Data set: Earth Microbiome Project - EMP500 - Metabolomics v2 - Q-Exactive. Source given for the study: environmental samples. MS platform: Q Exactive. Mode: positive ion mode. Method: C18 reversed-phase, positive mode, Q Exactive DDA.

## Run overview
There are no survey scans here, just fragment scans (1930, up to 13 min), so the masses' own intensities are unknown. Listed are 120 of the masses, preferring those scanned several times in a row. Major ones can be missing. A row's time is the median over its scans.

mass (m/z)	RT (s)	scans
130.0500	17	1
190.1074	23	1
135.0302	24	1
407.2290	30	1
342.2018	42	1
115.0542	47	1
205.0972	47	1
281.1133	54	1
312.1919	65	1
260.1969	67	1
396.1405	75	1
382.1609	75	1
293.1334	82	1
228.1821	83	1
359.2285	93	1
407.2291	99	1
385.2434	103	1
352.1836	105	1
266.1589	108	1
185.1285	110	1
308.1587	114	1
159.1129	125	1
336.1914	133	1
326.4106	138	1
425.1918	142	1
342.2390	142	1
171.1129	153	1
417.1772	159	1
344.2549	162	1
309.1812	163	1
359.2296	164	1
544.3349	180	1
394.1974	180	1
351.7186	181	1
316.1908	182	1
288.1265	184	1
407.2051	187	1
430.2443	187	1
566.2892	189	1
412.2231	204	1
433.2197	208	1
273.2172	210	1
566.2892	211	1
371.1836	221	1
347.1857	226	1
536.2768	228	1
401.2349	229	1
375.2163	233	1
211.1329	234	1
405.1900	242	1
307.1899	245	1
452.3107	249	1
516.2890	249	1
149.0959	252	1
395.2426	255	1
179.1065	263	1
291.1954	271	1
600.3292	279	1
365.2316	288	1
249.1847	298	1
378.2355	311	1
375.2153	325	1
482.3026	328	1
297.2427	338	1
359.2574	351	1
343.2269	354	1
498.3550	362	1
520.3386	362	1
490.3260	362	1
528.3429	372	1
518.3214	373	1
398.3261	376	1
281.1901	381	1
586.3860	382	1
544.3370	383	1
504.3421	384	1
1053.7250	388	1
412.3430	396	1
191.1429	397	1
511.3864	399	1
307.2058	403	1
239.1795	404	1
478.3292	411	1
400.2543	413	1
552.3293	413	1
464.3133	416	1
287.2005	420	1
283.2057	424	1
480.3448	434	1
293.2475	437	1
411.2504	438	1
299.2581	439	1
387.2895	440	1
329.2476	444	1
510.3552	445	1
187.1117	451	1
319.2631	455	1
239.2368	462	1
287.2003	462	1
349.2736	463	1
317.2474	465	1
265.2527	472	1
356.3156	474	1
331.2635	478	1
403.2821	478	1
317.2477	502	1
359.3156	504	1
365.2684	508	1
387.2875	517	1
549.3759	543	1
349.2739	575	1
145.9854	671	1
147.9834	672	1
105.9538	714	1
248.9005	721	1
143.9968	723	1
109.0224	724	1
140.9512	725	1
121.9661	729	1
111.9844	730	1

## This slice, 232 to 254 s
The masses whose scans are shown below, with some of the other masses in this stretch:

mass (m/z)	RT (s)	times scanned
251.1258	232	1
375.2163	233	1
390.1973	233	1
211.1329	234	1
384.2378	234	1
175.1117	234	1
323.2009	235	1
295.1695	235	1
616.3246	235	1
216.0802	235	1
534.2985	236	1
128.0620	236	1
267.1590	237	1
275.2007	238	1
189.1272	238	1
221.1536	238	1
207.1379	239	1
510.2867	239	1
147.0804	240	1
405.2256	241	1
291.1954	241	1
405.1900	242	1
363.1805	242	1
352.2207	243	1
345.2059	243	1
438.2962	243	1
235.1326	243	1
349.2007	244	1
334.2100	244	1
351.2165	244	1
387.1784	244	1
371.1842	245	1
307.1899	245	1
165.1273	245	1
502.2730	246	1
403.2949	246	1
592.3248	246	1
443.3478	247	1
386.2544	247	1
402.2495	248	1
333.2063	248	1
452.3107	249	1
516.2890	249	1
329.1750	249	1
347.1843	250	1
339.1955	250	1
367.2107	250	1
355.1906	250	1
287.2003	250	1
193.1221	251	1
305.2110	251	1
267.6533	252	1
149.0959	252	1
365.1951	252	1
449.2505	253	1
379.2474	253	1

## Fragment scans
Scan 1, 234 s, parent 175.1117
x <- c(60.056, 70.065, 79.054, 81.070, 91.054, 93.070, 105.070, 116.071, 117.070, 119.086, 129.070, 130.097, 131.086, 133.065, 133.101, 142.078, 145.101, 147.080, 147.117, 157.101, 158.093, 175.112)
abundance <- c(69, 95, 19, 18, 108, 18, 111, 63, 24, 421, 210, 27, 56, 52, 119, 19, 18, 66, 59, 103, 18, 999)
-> Precursor ion composition C12H15O+; no structure assigned.
Peaks:
- m/z 79.054 C6H7+ loss of C6H8O
- m/z 81.070 C6H9+ loss of C6H6O
- m/z 91.054 C7H7+ loss of C5H8O
- m/z 93.070 C7H9+ loss of C5H6O
- m/z 105.070 C8H9+ loss of C4H6O
- m/z 117.070 C9H9+ loss of C3H6O
- m/z 119.086 C9H11+ loss of C3H4O
- m/z 129.070 C10H9+ loss of C2H6O
- m/z 131.086 C10H11+ loss of C2H4O
- m/z 133.065 C9H9O+ loss of C3H6
- m/z 133.101 C10H13+ loss of C2H2O
- m/z 145.101 C11H13+ loss of CH2O
- m/z 147.080 C10H11O+ loss of C2H4
- m/z 147.117 C11H15+ loss of CO
- m/z 157.101 C12H13+ loss of H2O
- m/z 175.112 C12H15O+ (precursor)

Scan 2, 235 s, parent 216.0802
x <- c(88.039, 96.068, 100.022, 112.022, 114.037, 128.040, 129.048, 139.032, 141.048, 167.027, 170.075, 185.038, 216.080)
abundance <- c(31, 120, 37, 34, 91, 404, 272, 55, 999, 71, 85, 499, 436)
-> Ion formula C8H14N3O2S+; adduct and structure open. Estimated probability 0.96. Class: Carboxylic acids and derivatives.
Peaks:
- m/z 114.037 C5H8NS+
- m/z 129.048 C5H9N2S+ loss of C3H5NO2
- m/z 139.032 C6H7N2S+ loss of C2H7NO2
- m/z 141.048 C6H9N2S+ loss of C2H5NO2
- m/z 167.027 C7H7N2OS+
- m/z 170.075 C7H12N3S+ loss of CH2O2
- m/z 185.038 C7H9N2O2S+ loss of CH5N
- m/z 216.080 C8H14N3O2S+ (precursor)

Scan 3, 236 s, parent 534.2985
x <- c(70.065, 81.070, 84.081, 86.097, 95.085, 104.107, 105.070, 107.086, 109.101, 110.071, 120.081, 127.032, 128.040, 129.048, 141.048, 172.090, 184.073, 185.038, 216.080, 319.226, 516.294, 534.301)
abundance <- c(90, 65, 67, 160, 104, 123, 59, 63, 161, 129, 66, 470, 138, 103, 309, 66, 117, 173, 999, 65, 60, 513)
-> By mass alone: 120.081 C8H10N+, 110.071 C5H8N3+, 109.101 C8H13+, 107.086 C8H11+, 105.070 C8H9+, 104.107 C5H14NO+, 95.085 C7H11+, 86.097 C5H12N+, 84.081 C5H10N+, 81.070 C6H9+, 70.065 C4H8N+.

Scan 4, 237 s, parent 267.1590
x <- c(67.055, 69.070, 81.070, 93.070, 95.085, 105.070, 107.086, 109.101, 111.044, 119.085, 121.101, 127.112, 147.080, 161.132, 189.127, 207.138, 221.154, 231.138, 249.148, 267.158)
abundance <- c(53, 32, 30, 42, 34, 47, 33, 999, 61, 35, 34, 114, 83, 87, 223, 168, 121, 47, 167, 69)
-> Ion formula C15H23O4+; adduct and structure open. Estimated probability 1.00.
Peaks:
- m/z 67.055 C5H7+
- m/z 93.070 C7H9+
- m/z 105.070 C8H9+
- m/z 109.101 C8H13+
- m/z 111.044 C6H7O2+
- m/z 127.112 C8H15O+
- m/z 147.080 C10H11O+
- m/z 161.132 C12H17+
- m/z 189.127 C13H17O+ loss of C2H6O3
- m/z 207.138 C13H19O2+ loss of C2H4O2
- m/z 221.154 C14H21O2+ loss of CH2O2
- m/z 231.138 C15H19O2+ loss of 2 H2O
- m/z 249.148 C15H21O3+ loss of H2O
- m/z 267.158 C15H23O4+ (precursor)

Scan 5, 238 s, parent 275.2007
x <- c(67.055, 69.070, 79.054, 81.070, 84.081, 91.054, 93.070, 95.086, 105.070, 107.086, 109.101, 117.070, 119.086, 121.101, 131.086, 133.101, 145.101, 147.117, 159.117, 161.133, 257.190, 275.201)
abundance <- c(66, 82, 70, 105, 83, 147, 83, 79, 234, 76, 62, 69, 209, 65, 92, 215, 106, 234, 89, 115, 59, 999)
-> FA 18:4;O, C18H28O3, [M+H-H2O]+ (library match).
Peaks:
- m/z 67.055 C5H7+
- m/z 69.070 C5H9+
- m/z 79.054 C6H7+
- m/z 81.070 C6H9+
- m/z 91.054 C7H7+
- m/z 93.070 C7H9+
- m/z 95.086 C7H11+
- m/z 105.070 C8H9+
- m/z 107.086 C8H11+
- m/z 109.101 C8H13+
- m/z 117.070 C9H9+
- m/z 119.086 C9H11+
- m/z 121.101 C9H13+
- m/z 131.086 C10H11+
- m/z 133.101 C10H13+
- m/z 145.101 C11H13+
- m/z 147.117 C11H15+
- m/z 159.117 C12H15+
- m/z 161.133 C12H17+
- m/z 257.190 C18H25O+ loss of H2O
- m/z 275.201 C18H27O2+ (precursor)

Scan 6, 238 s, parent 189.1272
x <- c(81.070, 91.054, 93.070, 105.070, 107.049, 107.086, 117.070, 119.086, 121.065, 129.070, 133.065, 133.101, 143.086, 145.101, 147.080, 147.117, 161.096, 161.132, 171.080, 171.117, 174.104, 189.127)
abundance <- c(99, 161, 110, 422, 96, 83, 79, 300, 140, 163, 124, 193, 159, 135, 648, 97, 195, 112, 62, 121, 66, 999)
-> Ion formula C13H17O+; adduct and structure open. Estimated probability 1.00.
Peaks:
- m/z 81.070 C6H9+
- m/z 91.054 C7H7+ loss of C6H10O
- m/z 93.070 C7H9+ loss of C6H8O
- m/z 105.070 C8H9+ loss of C5H8O
- m/z 107.049 C7H7O+ loss of C6H10
- m/z 107.086 C8H11+ loss of C5H6O
- m/z 117.070 C9H9+ loss of C4H8O
- m/z 119.086 C9H11+ loss of C4H6O
- m/z 121.065 C8H9O+ loss of C5H8
- m/z 129.070 C10H9+ loss of C3H8O
- m/z 133.065 C9H9O+ loss of C4H8
- m/z 133.101 C10H13+ loss of C3H4O
- m/z 143.086 C11H11+ loss of C2H6O
- m/z 145.101 C11H13+ loss of C2H4O
- m/z 147.080 C10H11O+ loss of C3H6
- m/z 147.117 C11H15+ loss of C2H2O
- m/z 161.096 C11H13O+ loss of C2H4
- m/z 161.132 C12H17+ loss of CO
- m/z 171.117 C13H15+ loss of H2O
- m/z 174.104 C12H14O+•
- m/z 189.127 C13H17O+ (precursor)

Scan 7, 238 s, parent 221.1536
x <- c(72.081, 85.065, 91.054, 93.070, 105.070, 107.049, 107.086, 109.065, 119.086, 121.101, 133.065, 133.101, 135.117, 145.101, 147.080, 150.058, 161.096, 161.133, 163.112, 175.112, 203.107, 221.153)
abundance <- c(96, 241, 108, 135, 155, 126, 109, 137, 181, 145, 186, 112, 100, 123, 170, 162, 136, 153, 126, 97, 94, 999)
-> Ion formula C14H21O2+; adduct and structure open. Estimated probability 0.99.
Peaks:
- m/z 85.065 C5H9O+
- m/z 91.054 C7H7+
- m/z 93.070 C7H9+
- m/z 105.070 C8H9+
- m/z 107.049 C7H7O+
- m/z 107.086 C8H11+
- m/z 109.065 C7H9O+
- m/z 119.086 C9H11+
- m/z 121.101 C9H13+
- m/z 133.065 C9H9O+ loss of C5H12O
- m/z 133.101 C10H13+ loss of C4H8O2
- m/z 135.117 C10H15+ loss of C4H6O2
- m/z 145.101 C11H13+ loss of C3H8O2
- m/z 147.080 C10H11O+ loss of C4H10O
- m/z 161.096 C11H13O+ loss of C3H8O
- m/z 161.133 C12H17+ loss of C2H4O2
- m/z 163.112 C11H15O+ loss of C3H6O
- m/z 175.112 C12H15O+ loss of C2H6O
- m/z 221.153 C14H21O2+ (precursor)

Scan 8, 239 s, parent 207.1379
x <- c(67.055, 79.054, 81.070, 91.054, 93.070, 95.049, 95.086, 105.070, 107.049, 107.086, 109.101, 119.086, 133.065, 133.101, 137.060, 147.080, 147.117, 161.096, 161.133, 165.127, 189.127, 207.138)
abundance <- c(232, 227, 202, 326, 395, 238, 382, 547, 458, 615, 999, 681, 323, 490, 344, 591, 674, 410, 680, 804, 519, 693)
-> Ion formula C13H19O2+; adduct and structure open. Estimated probability 1.00.
Peaks:
- m/z 67.055 C5H7+
- m/z 79.054 C6H7+
- m/z 81.070 C6H9+
- m/z 91.054 C7H7+
- m/z 93.070 C7H9+
- m/z 95.049 C6H7O+
- m/z 95.086 C7H11+
- m/z 105.070 C8H9+
- m/z 107.049 C7H7O+
- m/z 107.086 C8H11+
- m/z 109.101 C8H13+ loss of C5H6O2
- m/z 119.086 C9H11+ loss of C4H8O2
- m/z 133.065 C9H9O+ loss of C4H10O
- m/z 133.101 C10H13+ loss of C3H6O2
- m/z 137.060 C8H9O2+ loss of C5H10
- m/z 147.080 C10H11O+ loss of C3H8O
- m/z 147.117 C11H15+ loss of C2H4O2
- m/z 161.096 C11H13O+ loss of C2H6O
- m/z 161.133 C12H17+ loss of CH2O2
- m/z 165.127 C11H17O+ loss of C2H2O
- m/z 189.127 C13H17O+ loss of H2O
- m/z 207.138 C13H19O2+ (precursor)

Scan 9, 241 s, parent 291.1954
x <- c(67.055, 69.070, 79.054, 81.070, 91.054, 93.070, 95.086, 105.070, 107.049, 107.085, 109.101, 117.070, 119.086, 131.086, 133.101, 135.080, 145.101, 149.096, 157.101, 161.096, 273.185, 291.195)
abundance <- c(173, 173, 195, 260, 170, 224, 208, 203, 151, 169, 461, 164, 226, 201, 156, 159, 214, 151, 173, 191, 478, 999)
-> The ion is best explained as C18H27O3+.
Peaks:
- m/z 67.055 C5H7+
- m/z 69.070 C5H9+
- m/z 79.054 C6H7+
- m/z 81.070 C6H9+
- m/z 91.054 C7H7+
- m/z 93.070 C7H9+
- m/z 95.086 C7H11+
- m/z 105.070 C8H9+
- m/z 107.049 C7H7O+
- m/z 107.085 C8H11+
- m/z 109.101 C8H13+
- m/z 117.070 C9H9+
- m/z 119.086 C9H11+
- m/z 131.086 C10H11+
- m/z 133.101 C10H13+
- m/z 135.080 C9H11O+
- m/z 145.101 C11H13+
- m/z 149.096 C10H13O+
- m/z 157.101 C12H13+
- m/z 161.096 C11H13O+
- m/z 273.185 C18H25O2+ loss of H2O
- m/z 291.195 C18H27O3+ (precursor)

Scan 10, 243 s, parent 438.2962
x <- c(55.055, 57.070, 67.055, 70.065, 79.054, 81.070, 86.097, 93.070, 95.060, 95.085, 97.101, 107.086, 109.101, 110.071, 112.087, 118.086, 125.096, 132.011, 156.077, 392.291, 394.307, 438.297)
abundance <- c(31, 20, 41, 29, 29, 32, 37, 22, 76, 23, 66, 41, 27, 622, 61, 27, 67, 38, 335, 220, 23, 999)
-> C23H40N3O5+; most likely C23H39N3O5 as [M+H]+. No structure assigned. Estimated probability 0.92.
Structure candidates for C23H39N3O5 [M+H]+, most likely first:
- O=C(O)CCCCCCCCCCCCCCCC(=O)NC(Cc1cnc[nH]1)C(=O)O (in silico) 12%
- CCCCCCCCOC(=O)CCCCCCCC(=O)NC(Cc1cnc[nH]1)C(=O)O (in silico) 4%
- something else 84%
Peaks:
- m/z 55.055 C4H7+
- m/z 67.055 C5H7+
- m/z 70.065 C4H8N+
- m/z 79.054 C6H7+
- m/z 81.070 C6H9+
- m/z 86.097 C5H12N+
- m/z 95.060 C5H7N2+
- m/z 97.101 C7H13+
- m/z 107.086 C8H11+
- m/z 109.101 C8H13+
- m/z 110.071 C5H8N3+
- m/z 112.087 C5H10N3+
- m/z 118.086 C5H12NO2+
- m/z 125.096 C8H13O+
- m/z 156.077 C6H10N3O2+
- m/z 392.291 C22H38N3O3+ loss of CH2O2
- m/z 438.297 C23H40N3O5+ (precursor)

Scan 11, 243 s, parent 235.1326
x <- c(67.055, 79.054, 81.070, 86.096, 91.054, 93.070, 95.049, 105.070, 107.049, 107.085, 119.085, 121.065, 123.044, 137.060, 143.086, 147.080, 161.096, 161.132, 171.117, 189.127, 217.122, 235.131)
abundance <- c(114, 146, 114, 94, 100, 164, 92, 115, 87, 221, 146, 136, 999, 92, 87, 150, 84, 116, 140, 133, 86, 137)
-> Ion formula C14H19O3+; adduct and structure open. Estimated probability 1.00.
Peaks:
- m/z 67.055 C5H7+
- m/z 79.054 C6H7+
- m/z 81.070 C6H9+
- m/z 91.054 C7H7+
- m/z 93.070 C7H9+
- m/z 95.049 C6H7O+
- m/z 105.070 C8H9+
- m/z 107.049 C7H7O+
- m/z 107.085 C8H11+
- m/z 119.085 C9H11+
- m/z 121.065 C8H9O+
- m/z 123.044 C7H7O2+
- m/z 137.060 C8H9O2+ loss of C6H10O
- m/z 143.086 C11H11+ loss of C3H8O3
- m/z 147.080 C10H11O+ loss of C4H8O2
- m/z 161.096 C11H13O+ loss of C3H6O2
- m/z 161.132 C12H17+ loss of C2H2O3
- m/z 171.117 C13H15+ loss of CH2O2 + H2O
- m/z 189.127 C13H17O+ loss of CH2O2
- m/z 217.122 C14H17O2+ loss of H2O
- m/z 235.131 C14H19O3+ (precursor)

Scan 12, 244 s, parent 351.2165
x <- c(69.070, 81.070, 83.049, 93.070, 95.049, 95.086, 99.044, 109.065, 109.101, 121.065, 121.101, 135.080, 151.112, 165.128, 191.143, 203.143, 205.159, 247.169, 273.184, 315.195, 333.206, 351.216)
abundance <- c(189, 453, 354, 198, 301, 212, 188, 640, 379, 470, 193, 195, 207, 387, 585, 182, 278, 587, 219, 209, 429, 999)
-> Ion formula C20H31O5+; adduct and structure open. Estimated probability 0.99.
Peaks:
- m/z 69.070 C5H9+
- m/z 81.070 C6H9+
- m/z 83.049 C5H7O+
- m/z 93.070 C7H9+
- m/z 95.049 C6H7O+
- m/z 95.086 C7H11+
- m/z 99.044 C5H7O2+
- m/z 109.065 C7H9O+
- m/z 109.101 C8H13+
- m/z 121.065 C8H9O+
- m/z 121.101 C9H13+
- m/z 135.080 C9H11O+
- m/z 151.112 C10H15O+
- m/z 165.128 C11H17O+
- m/z 191.143 C13H19O+
- m/z 203.143 C14H19O+
- m/z 205.159 C14H21O+
- m/z 247.169 C16H23O2+
- m/z 273.184 C18H25O2+ loss of C2H6O3
- m/z 315.195 C20H27O3+ loss of 2 H2O
- m/z 333.206 C20H29O4+ loss of H2O
- m/z 351.216 C20H31O5+ (precursor)

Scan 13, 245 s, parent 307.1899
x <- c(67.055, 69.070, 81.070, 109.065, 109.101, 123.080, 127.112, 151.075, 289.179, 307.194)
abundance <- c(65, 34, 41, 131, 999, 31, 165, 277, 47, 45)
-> Ion formula C18H27O4+; adduct and structure open. Estimated probability 0.99.
Peaks:
- m/z 67.055 C5H7+
- m/z 81.070 C6H9+
- m/z 109.065 C7H9O+
- m/z 109.101 C8H13+
- m/z 127.112 C8H15O+
- m/z 151.075 C9H11O2+
- m/z 307.194 C18H27O4+ (precursor)

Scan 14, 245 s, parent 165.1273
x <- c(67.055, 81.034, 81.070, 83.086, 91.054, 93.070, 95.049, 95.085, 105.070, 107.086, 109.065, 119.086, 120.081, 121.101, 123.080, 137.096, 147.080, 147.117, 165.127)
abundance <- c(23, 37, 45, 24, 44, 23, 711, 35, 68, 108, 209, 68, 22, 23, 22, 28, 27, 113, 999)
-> Ion formula C11H17O+; adduct and structure open. Estimated probability 1.00.
Peaks:
- m/z 81.034 C5H5O+ loss of C6H12
- m/z 81.070 C6H9+ loss of C5H8O
- m/z 91.054 C7H7+ loss of C4H10O
- m/z 95.049 C6H7O+ loss of C5H10
- m/z 95.085 C7H11+ loss of C4H6O
- m/z 105.070 C8H9+ loss of C3H8O
- m/z 107.086 C8H11+ loss of C3H6O
- m/z 109.065 C7H9O+ loss of C4H8
- m/z 119.086 C9H11+ loss of C2H6O
- m/z 147.117 C11H15+ loss of H2O
- m/z 165.127 C11H17O+ (precursor)

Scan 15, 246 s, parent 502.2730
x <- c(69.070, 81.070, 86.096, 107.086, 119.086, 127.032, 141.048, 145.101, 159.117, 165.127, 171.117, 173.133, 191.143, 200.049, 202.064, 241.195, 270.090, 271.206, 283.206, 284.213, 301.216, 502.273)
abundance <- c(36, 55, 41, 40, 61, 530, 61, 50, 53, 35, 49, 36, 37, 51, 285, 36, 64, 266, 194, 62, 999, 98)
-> Tentative formulas, best first: C27H40N3O4S+ 0.66. The first would be C27H39N3O4S as [M+H]+. Assuming C27H40N3O4S+: assigned product ions: 301.216 C20H29O2+, 283.206 C20H27O+, 271.206 C19H27O+, 171.117 C13H15+, 159.117 C12H15+, 145.101 C11H13+, 141.048 C6H9N2S+, 127.032 C5H7N2S+, 119.086 C9H11+, 86.096 C5H12N+, 81.070 C6H9+.

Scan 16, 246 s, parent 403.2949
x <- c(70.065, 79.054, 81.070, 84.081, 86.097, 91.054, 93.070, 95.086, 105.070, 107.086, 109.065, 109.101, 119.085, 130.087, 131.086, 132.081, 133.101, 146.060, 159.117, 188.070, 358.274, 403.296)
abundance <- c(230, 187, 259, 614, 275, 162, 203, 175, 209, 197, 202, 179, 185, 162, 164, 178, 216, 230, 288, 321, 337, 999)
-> Tentative composition C24H39N2O3+. Estimated probability 0.54.
Peaks:
- m/z 70.065 C4H8N+
- m/z 79.054 C6H7+
- m/z 81.070 C6H9+
- m/z 84.081 C5H10N+
- m/z 86.097 C5H12N+
- m/z 91.054 C7H7+
- m/z 93.070 C7H9+
- m/z 95.086 C7H11+
- m/z 105.070 C8H9+
- m/z 107.086 C8H11+
- m/z 109.065 C7H9O+
- m/z 109.101 C8H13+
- m/z 119.085 C9H11+
- m/z 130.087 C6H12NO2+
- m/z 131.086 C10H11+
- m/z 132.081 C9H10N+
- m/z 133.101 C10H13+
- m/z 146.060 C9H8NO+
- m/z 159.117 C12H15+
- m/z 188.070 C11H10NO2+
- m/z 358.274 C23H36NO2+ loss of CH3NO
- m/z 403.296 C24H39N2O3+ (precursor)

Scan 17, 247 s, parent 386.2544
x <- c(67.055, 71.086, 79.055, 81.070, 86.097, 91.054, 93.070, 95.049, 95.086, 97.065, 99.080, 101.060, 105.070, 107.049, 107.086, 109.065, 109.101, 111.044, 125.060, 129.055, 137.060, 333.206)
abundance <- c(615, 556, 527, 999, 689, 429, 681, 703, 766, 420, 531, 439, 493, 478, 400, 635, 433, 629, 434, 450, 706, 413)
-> Ion formula C20H36NO6+; adduct and structure open. Estimated probability 0.91.
Peaks:
- m/z 67.055 C5H7+
- m/z 71.086 C5H11+
- m/z 79.055 C6H7+
- m/z 81.070 C6H9+
- m/z 91.054 C7H7+
- m/z 93.070 C7H9+
- m/z 95.049 C6H7O+
- m/z 95.086 C7H11+
- m/z 97.065 C6H9O+
- m/z 99.080 C6H11O+
- m/z 101.060 C5H9O2+
- m/z 105.070 C8H9+
- m/z 107.049 C7H7O+
- m/z 107.086 C8H11+
- m/z 109.065 C7H9O+
- m/z 109.101 C8H13+
- m/z 111.044 C6H7O2+
- m/z 125.060 C7H9O2+
- m/z 129.055 C6H9O3+
- m/z 137.060 C8H9O2+
- m/z 333.206 C20H29O4+ loss of 2 H2O + NH3

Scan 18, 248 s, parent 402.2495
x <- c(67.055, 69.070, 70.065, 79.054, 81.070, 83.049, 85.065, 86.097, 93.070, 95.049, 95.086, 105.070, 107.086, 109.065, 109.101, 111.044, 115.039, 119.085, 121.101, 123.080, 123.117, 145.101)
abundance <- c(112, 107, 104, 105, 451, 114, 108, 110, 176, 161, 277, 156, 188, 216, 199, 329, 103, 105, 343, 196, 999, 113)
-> Tentative formulas, best first: C20H36NO7+ 0.67. Assuming C20H36NO7+: assigned product ions: 145.101 C11H13+, 123.117 C9H15+, 123.080 C8H11O+, 121.101 C9H13+, 119.085 C9H11+, 115.039 C5H7O3+, 111.044 C6H7O2+, 109.101 C8H13+, 109.065 C7H9O+, 107.086 C8H11+, 105.070 C8H9+, 95.086 C7H11+, 95.049 C6H7O+, 93.070 C7H9+, 85.065 C5H9O+, 83.049 C5H7O+, 81.070 C6H9+, 79.054 C6H7+, 69.070 C5H9+, 67.055 C5H7+. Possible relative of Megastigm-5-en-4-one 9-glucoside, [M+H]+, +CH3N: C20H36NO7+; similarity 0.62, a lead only.

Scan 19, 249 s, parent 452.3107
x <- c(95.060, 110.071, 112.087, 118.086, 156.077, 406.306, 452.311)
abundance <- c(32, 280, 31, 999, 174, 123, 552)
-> C24H42N3O5+; most likely C24H41N3O5 as [M+H]+. No structure assigned. A better scan would help confirm this. Estimated probability 0.84.
Structure candidates for C24H41N3O5 [M+H]+, most likely first:
- O=C(O)CCCCCCCCCCCCCCCCC(=O)NC(Cc1cnc[nH]1)C(=O)O (in silico) 10%
- O=C(CCCCCCCC1OC1CCCCCCCCO)NC(Cc1cnc[nH]1)C(=O)O (in silico) 3%
- something else 87%
Peaks:
- m/z 110.071 C5H8N3+
- m/z 118.086 C5H12NO2+
- m/z 156.077 C6H10N3O2+
- m/z 406.306 C23H40N3O3+ loss of CH2O2
- m/z 452.311 C24H42N3O5+ (precursor)

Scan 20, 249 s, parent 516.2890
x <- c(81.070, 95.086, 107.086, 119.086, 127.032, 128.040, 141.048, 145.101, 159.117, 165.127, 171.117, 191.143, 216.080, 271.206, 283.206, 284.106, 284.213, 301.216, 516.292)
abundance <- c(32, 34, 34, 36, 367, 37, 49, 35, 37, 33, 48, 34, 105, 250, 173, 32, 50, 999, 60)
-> Tentative formulas, best first: C28H42N3O4S+ 0.49.

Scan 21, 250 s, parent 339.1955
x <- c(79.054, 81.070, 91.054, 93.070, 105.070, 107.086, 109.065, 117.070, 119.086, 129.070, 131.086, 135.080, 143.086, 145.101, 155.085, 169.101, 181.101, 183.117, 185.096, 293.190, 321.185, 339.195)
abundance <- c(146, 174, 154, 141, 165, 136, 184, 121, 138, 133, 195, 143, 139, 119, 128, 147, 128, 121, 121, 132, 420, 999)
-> Ion formula C22H27O3+; adduct and structure open. Estimated probability 1.00.
Peaks:
- m/z 79.054 C6H7+
- m/z 81.070 C6H9+
- m/z 91.054 C7H7+
- m/z 93.070 C7H9+
- m/z 105.070 C8H9+
- m/z 107.086 C8H11+
- m/z 109.065 C7H9O+
- m/z 117.070 C9H9+
- m/z 119.086 C9H11+
- m/z 129.070 C10H9+
- m/z 131.086 C10H11+
- m/z 135.080 C9H11O+
- m/z 143.086 C11H11+
- m/z 145.101 C11H13+
- m/z 155.085 C12H11+
- m/z 169.101 C13H13+
- m/z 181.101 C14H13+
- m/z 183.117 C14H15+
- m/z 185.096 C13H13O+
- m/z 293.190 C21H25O+ loss of CH2O2
- m/z 321.185 C22H25O2+ loss of H2O
- m/z 339.195 C22H27O3+ (precursor)

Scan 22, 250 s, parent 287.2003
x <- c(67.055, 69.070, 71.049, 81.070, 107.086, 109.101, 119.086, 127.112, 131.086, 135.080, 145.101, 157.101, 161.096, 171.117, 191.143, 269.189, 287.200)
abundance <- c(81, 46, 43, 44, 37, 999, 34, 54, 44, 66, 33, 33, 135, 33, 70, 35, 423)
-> Ion formula C19H27O2+; adduct and structure open. Estimated probability 1.00.
Peaks:
- m/z 67.055 C5H7+
- m/z 69.070 C5H9+
- m/z 71.049 C4H7O+
- m/z 81.070 C6H9+
- m/z 109.101 C8H13+
- m/z 127.112 C8H15O+
- m/z 131.086 C10H11+
- m/z 135.080 C9H11O+
- m/z 161.096 C11H13O+
- m/z 191.143 C13H19O+ loss of C6H8O
- m/z 287.200 C19H27O2+ (precursor)

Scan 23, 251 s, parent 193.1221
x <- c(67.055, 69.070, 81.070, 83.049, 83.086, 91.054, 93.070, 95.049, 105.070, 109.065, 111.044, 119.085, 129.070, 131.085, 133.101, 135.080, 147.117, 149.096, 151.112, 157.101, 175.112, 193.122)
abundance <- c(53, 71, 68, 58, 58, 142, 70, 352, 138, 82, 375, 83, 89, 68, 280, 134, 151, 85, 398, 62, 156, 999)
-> Ion formula C12H17O2+; adduct and structure open. Estimated probability 1.00.
Peaks:
- m/z 67.055 C5H7+
- m/z 69.070 C5H9+
- m/z 81.070 C6H9+
- m/z 83.049 C5H7O+
- m/z 83.086 C6H11+
- m/z 91.054 C7H7+
- m/z 93.070 C7H9+
- m/z 95.049 C6H7O+ loss of C6H10O
- m/z 105.070 C8H9+ loss of C4H8O2
- m/z 109.065 C7H9O+ loss of C5H8O
- m/z 111.044 C6H7O2+ loss of C6H10
- m/z 119.085 C9H11+ loss of C3H6O2
- m/z 129.070 C10H9+
- m/z 131.085 C10H11+ loss of C2H6O2
- m/z 133.101 C10H13+ loss of C2H4O2
- m/z 135.080 C9H11O+ loss of C3H6O
- m/z 147.117 C11H15+ loss of CH2O2
- m/z 149.096 C10H13O+ loss of C2H4O
- m/z 151.112 C10H15O+ loss of C2H2O
- m/z 157.101 C12H13+ loss of 2 H2O
- m/z 175.112 C12H15O+ loss of H2O
- m/z 193.122 C12H17O2+ (precursor)

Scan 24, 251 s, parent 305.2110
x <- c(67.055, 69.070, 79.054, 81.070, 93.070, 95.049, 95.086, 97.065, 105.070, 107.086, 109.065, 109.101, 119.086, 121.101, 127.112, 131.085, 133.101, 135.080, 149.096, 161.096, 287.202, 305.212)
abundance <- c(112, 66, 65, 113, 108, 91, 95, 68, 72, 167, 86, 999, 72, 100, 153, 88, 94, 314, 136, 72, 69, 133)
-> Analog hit: FA 18:3;O2 | [M+H-H2O]+ | delta +12.0000 | +C. That gives C19H29O3+. The scaffold is a hypothesis.
Peaks:
- m/z 67.055 C5H7+
- m/z 69.070 C5H9+
- m/z 79.054 C6H7+
- m/z 81.070 C6H9+
- m/z 93.070 C7H9+
- m/z 95.049 C6H7O+
- m/z 95.086 C7H11+
- m/z 97.065 C6H9O+
- m/z 105.070 C8H9+
- m/z 107.086 C8H11+
- m/z 109.065 C7H9O+
- m/z 109.101 C8H13+
- m/z 119.086 C9H11+
- m/z 121.101 C9H13+
- m/z 131.085 C10H11+
- m/z 133.101 C10H13+
- m/z 135.080 C9H11O+
- m/z 149.096 C10H13O+
- m/z 161.096 C11H13O+
- m/z 305.212 C19H29O3+ (precursor)

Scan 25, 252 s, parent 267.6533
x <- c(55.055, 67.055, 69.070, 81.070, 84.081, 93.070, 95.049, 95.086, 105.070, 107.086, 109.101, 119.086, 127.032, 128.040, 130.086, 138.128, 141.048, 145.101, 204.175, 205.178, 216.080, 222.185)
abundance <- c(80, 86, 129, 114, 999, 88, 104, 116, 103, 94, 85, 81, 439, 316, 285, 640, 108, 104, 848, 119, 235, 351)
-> By mass alone: 67.055 C5H7+, 55.055 C4H7+.

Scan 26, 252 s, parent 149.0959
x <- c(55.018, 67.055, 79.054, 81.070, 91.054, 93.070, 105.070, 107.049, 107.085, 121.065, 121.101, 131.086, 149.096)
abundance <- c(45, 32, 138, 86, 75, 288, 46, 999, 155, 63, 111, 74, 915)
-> Ion formula C10H13O+; adduct and structure open. Estimated probability 1.00.
Peaks:
- m/z 55.018 C3H3O+ loss of C7H10
- m/z 79.054 C6H7+ loss of C4H6O
- m/z 81.070 C6H9+ loss of C4H4O
- m/z 91.054 C7H7+ loss of C3H6O
- m/z 93.070 C7H9+ loss of C3H4O
- m/z 105.070 C8H9+ loss of C2H4O
- m/z 107.049 C7H7O+ loss of C3H6
- m/z 107.085 C8H11+ loss of C2H2O
- m/z 121.065 C8H9O+ loss of C2H4
- m/z 121.101 C9H13+ loss of CO
- m/z 131.086 C10H11+ loss of H2O
- m/z 149.096 C10H13O+ (precursor)

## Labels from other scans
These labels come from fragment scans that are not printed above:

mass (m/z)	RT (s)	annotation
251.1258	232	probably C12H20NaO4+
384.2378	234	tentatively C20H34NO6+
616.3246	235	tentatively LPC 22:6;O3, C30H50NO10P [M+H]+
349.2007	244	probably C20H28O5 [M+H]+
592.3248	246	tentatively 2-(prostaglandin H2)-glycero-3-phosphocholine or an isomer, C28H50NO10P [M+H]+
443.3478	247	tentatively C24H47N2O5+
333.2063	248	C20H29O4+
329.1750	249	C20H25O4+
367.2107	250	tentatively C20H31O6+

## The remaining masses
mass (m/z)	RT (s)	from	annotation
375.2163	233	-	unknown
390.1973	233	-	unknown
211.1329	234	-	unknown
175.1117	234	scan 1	C12H15O+
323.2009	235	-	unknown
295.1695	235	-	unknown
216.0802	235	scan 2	C8H14N3O2S+
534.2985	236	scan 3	unknown
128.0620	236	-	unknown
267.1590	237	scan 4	C15H23O4+
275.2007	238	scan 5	putatively FA 18:4;O, C18H28O3 [M+H-H2O]+
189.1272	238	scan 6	C13H17O+
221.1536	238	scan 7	C14H21O2+
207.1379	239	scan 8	C13H19O2+
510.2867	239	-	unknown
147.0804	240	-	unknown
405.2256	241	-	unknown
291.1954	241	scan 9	C18H27O3+
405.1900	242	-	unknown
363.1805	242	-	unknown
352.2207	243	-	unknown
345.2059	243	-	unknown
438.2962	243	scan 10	probably C23H39N3O5 [M+H]+
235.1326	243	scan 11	C14H19O3+
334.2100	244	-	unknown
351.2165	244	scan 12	C20H31O5+
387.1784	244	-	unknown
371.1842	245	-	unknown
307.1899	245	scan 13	C18H27O4+
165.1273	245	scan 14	C11H17O+
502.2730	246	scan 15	unknown
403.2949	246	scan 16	tentatively C24H39N2O3+
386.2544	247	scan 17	C20H36NO6+
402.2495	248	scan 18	unknown
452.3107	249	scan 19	probably C24H41N3O5 [M+H]+
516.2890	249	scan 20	unknown
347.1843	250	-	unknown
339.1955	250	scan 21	C22H27O3+
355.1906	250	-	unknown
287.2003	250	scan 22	C19H27O2+
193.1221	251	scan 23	C12H17O2+
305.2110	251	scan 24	C19H29O3+
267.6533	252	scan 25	unknown
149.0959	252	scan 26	C10H13O+
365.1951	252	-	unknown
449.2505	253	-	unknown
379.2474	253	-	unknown